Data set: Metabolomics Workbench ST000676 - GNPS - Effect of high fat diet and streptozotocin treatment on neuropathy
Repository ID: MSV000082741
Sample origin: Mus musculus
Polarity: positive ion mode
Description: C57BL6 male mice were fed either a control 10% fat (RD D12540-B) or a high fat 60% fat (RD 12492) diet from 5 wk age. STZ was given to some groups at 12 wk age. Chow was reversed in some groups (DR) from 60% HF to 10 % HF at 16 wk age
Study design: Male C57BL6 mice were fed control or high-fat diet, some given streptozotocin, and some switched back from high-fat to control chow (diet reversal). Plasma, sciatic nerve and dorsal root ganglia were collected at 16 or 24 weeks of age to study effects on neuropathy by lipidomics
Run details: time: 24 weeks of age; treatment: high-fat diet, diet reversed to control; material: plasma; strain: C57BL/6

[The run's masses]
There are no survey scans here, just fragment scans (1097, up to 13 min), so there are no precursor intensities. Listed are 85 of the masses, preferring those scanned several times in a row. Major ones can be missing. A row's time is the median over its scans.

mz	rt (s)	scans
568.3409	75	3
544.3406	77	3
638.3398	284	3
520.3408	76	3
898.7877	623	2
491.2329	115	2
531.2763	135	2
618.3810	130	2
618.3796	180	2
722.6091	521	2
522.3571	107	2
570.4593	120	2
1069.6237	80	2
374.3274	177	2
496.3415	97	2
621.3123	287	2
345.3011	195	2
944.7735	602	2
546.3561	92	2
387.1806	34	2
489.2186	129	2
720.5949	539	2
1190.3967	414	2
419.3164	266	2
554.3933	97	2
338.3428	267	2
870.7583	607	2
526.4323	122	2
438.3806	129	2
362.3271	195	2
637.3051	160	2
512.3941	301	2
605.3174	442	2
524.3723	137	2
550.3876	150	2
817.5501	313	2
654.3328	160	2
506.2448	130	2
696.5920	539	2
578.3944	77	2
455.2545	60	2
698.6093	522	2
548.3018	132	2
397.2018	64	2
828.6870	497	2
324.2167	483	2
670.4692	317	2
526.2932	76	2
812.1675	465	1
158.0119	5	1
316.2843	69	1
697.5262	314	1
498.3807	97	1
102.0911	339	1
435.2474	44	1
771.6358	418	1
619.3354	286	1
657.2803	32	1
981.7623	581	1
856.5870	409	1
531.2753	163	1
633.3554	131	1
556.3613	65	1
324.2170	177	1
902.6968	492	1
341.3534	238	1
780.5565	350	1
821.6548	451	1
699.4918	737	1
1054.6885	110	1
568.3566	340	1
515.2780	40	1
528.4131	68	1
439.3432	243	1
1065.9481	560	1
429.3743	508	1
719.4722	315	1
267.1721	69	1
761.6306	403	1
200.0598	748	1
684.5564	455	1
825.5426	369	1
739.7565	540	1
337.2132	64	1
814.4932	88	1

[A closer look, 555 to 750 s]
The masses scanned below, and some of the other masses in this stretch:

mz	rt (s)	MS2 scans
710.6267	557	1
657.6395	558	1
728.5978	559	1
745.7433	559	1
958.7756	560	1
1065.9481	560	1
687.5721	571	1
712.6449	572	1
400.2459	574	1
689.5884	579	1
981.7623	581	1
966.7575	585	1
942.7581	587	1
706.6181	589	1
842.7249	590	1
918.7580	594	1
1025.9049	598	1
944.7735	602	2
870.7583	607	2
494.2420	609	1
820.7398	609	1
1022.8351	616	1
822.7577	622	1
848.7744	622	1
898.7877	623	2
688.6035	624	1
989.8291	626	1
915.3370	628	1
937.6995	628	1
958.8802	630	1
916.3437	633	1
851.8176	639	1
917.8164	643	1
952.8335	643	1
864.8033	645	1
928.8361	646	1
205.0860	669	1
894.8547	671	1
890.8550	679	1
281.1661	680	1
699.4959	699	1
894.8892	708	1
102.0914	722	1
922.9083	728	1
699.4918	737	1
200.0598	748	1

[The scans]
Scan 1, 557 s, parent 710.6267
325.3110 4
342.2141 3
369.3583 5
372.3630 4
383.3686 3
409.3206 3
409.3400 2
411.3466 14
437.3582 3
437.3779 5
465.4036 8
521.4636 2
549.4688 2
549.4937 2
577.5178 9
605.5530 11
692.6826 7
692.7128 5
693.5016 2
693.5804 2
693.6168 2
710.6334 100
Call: Tentative composition C43H84NO6+. This scan alone may not settle the call. Confidence 0.82.
Peaks: 710.6334 C43H84NO6+ precursor; 577.5178 C37H69O4+ (C6H15NO2 lost); 411.3466 C25H47O4+; 409.3206 C24H43NO4+•; 383.3686 C28H47+; 372.3630 C26H46N+; 325.3110 C21H41O2+

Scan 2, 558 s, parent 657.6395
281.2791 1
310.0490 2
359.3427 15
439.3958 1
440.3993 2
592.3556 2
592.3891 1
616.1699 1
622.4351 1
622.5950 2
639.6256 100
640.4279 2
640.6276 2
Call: Neutral losses: H2O to 639.6256. Ranked ion formulas (unconfirmed): C41H85O5+, score 0.83. Top candidate: [M+H]+ of C41H84O5.

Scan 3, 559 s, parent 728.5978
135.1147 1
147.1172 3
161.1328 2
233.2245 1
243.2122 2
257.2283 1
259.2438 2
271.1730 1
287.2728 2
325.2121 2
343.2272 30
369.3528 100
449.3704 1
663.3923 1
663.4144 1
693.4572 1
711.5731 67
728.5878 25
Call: Composition C47H79NNaO3+; not identified further. Another ion of the same compound would help confirm this. Confidence 0.96.
Peaks: 728.5878 C47H79NNaO3+ precursor; 711.5731 C47H76NaO3+ (NH3 lost); 369.3528 C27H45+; 343.2272 C22H31O3+

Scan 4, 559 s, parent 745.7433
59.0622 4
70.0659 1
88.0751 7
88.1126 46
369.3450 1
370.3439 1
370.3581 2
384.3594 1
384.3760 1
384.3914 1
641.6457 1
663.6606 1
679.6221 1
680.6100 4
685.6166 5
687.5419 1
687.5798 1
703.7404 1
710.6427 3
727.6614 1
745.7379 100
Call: Fragments with one fitting formula: 88.1126 C5H14N+, 88.0751 C4H10NO+.

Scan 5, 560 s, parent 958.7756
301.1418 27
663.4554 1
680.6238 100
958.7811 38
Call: Tentative composition C56H105NNaO9+. Another ion of the same compound would help confirm this.

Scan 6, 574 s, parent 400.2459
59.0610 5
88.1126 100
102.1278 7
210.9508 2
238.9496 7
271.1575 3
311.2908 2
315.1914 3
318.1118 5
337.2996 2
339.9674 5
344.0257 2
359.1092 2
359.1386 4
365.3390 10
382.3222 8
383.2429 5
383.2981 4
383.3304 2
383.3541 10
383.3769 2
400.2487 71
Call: Likely formula C22H35NO4 ([M+Na]+, ion C22H35NNaO4+). Another ion of the same compound would help confirm this. Confidence 0.74.
Peaks: 400.2487 C22H35NNaO4+ precursor; 102.1278 C6H16N+; 88.1126 C5H14N+

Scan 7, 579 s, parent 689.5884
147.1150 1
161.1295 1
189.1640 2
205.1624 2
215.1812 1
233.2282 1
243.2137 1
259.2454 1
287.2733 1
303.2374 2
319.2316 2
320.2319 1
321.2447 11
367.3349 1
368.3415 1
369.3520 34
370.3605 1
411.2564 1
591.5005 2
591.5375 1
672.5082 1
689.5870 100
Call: Tentative composition C47H77O3+. Another ion of the same compound would help confirm this. Confidence 0.72.
Peaks: 689.5870 C47H77O3+ precursor; 369.3520 C27H45+; 189.1640 C14H21+

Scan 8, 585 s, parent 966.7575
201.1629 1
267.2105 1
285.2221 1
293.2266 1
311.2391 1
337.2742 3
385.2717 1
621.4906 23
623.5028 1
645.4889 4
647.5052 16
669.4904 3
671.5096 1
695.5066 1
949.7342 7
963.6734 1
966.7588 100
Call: Composition C63H100NO6+; not identified further. Confidence 0.99.
Peaks: 966.7588 C63H100NO6+ precursor; 949.7342 C63H97O6+ (NH3 lost); 669.4904 C45H65O4+; 647.5052 C43H67O4+; 645.4889 C43H65O4+; 623.5028 C41H67O4+; 337.2742 C21H37O3+

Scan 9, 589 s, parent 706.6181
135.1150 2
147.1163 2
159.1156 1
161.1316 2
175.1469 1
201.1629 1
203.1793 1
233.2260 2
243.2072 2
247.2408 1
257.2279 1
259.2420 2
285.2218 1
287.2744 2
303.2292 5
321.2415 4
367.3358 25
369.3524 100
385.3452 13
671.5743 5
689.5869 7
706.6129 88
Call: [M+NH4]+ of CE 20:4;O, C47H76O3. Confidence 0.98.
Peaks: 706.6129 C47H80NO3+ precursor; 689.5869 C47H77O3+ (NH3 lost); 671.5743 C47H75O2+ (H2O + NH3 lost); 385.3452 C27H45O+; 369.3524 C27H45+; 367.3358 C27H43+; 321.2415 C20H33O3+

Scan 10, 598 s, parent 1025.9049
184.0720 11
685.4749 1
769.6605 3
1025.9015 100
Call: Tentatively CCCCCCCCCCCCCC=CC(OC(=O)CCCCCCCCCCCCC)C(COP(=O)(O)OCC[N+](C)(C)C)NC(=O)CCCCCCCCCCCCCCCCCCCCCCC or a related isomer (C61H122N2O7P, [M]+). Confidence 0.52. Class: Organonitrogen compounds.
Peaks: 1025.9015 C61H122N2O7P+ precursor; 184.0720 C5H15NO4P+

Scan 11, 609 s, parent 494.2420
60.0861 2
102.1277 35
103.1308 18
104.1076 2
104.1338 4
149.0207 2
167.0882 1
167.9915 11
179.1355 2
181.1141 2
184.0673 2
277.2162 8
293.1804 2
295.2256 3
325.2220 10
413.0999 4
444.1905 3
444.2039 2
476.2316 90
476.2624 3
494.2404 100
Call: Tentative composition C26H40NO4S2+. Confidence 0.66.
Peaks: 494.2404 C26H40NO4S2+ precursor; 476.2316 C26H38NO3S2+ (H2O lost); 277.2162 C18H29O2+; 102.1277 C6H16N+

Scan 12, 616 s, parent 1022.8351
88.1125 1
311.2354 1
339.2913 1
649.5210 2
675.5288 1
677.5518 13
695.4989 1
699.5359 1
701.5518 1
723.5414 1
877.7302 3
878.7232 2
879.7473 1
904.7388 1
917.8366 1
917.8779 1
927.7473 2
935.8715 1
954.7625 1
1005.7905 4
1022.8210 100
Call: Tentative composition C62H113NNaO8+. Another ion of the same compound would help confirm this. Confidence 0.53.
Peaks: 904.7388 C56H99NNaO6+ (C6H14O2 lost); 879.7473 C57H99O6+; 878.7232 C54H97NNaO6+ (C8H16O2 lost); 877.7302 C55H98NaO6+ (C7H15NO2 lost); 723.5414 C43H74NNaO6+•; 677.5518 C43H74NaO4+; 675.5288 C43H72NaO4+; 649.5210 C41H70NaO4+; 88.1125 C5H14N+

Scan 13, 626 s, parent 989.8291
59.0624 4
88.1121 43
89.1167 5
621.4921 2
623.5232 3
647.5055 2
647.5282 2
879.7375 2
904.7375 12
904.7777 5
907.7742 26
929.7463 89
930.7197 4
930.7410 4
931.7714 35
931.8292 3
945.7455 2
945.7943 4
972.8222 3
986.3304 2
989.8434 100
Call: Tentative composition C63H109N2O6+. Another ion of the same compound would help confirm this. Confidence 0.58.
Peaks: 931.7714 C61H103O6+ (C2H6N2 lost); 929.7463 C60H99NO6+•; 907.7742 C59H103O6+ (C4H6N2 lost); 904.7777 C59H102NO5+ (C4H7NO lost); 904.7375 C58H98NO6+ (C5H11N lost); 88.1121 C5H14N+

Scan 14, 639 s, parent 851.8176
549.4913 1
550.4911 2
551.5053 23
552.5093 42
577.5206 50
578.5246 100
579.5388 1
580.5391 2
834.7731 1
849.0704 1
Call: Tentative composition C53H107N2O5+. Another ion of the same compound would help confirm this. Confidence 0.50.
Peaks: 551.5053 C35H67O4+

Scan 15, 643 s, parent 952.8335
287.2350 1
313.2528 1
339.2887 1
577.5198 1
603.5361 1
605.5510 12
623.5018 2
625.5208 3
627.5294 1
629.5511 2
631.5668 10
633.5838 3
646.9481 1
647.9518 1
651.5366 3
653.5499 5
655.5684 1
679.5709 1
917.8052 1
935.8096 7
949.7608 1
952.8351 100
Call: Composition C61H110NO6+; not identified further. Confidence 1.00. Class: Glycerolipids.
Peaks: 952.8351 C61H110NO6+ precursor; 935.8096 C61H107O6+ (NH3 lost); 679.5709 C41H77NO6+•; 655.5684 C43H75O4+; 653.5499 C43H73O4+; 651.5366 C43H71O4+; 631.5668 C41H75O4+; 629.5511 C41H73O4+; 625.5208 C41H69O4+; 623.5018 C41H67O4+; 605.5510 C39H73O4+; 603.5361 C39H71O4+; 577.5198 C37H69O4+; 339.2887 C21H39O3+; 313.2528 C22H33O+; 287.2350 C20H31O+

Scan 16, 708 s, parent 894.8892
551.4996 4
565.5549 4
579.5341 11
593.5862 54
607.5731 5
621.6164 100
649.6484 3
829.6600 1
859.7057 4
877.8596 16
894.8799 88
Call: Tentative composition C57H116NO5+.
Peaks: 894.8799 C57H116NO5+ precursor; 877.8596 C57H113O5+ (NH3 lost); 621.6164 C41H81O3+; 593.5862 C39H77O3+

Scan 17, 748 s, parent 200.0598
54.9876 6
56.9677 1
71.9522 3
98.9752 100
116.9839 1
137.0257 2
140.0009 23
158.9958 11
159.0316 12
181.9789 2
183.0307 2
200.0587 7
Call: Probably not a sample metabolite as such: calcium adduct ion, CaC7H14NO3+. Confidence 0.58.

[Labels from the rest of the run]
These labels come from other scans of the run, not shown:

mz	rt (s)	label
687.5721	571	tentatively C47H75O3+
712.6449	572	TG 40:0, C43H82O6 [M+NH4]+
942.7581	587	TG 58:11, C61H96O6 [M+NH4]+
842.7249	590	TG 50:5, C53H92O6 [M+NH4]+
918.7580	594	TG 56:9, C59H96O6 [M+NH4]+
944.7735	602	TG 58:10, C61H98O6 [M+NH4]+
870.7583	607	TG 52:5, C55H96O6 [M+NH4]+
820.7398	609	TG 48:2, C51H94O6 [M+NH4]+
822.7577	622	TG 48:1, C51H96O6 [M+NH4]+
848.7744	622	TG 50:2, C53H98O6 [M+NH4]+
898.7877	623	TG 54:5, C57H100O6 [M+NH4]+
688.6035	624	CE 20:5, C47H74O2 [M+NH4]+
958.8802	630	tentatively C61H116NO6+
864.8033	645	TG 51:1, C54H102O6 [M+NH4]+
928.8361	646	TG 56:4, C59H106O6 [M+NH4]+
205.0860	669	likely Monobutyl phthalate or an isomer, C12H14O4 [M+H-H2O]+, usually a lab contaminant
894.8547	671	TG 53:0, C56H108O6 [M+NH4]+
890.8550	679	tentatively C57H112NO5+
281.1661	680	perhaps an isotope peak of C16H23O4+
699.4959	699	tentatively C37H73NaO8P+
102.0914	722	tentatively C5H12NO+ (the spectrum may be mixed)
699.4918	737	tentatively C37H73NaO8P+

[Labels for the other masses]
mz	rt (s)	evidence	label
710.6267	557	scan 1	tentatively C43H84NO6+
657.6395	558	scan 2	unassigned
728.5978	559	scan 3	probably C47H79NNaO3+
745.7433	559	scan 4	unassigned
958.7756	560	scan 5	tentatively C56H105NNaO9+
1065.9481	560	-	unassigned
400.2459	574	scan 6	probably C22H35NO4 [M+Na]+
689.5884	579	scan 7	tentatively C47H77O3+
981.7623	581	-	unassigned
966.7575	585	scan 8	C63H100NO6+
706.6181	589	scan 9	CE 20:4;O, C47H76O3 [M+NH4]+
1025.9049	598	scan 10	tentatively CCCCCCCCCCCCCC=CC(OC(=O)CCCCCCCCCCCCC)C(COP(=O)(O)OCC[N+](C)(C)C)NC(=O)CCCCCCCCCCCCCCCCCCCCCCC or an isomer, C61H122N2O7P [M]+
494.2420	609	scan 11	tentatively C26H40NO4S2+
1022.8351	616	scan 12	tentatively C62H113NNaO8+
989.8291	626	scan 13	tentatively C63H109N2O6+
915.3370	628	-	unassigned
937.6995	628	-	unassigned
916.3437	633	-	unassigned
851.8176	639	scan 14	tentatively C53H107N2O5+
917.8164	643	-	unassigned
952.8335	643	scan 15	C61H110NO6+
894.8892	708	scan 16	tentatively C57H116NO5+
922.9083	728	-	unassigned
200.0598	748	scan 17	probably a calcium adduct ion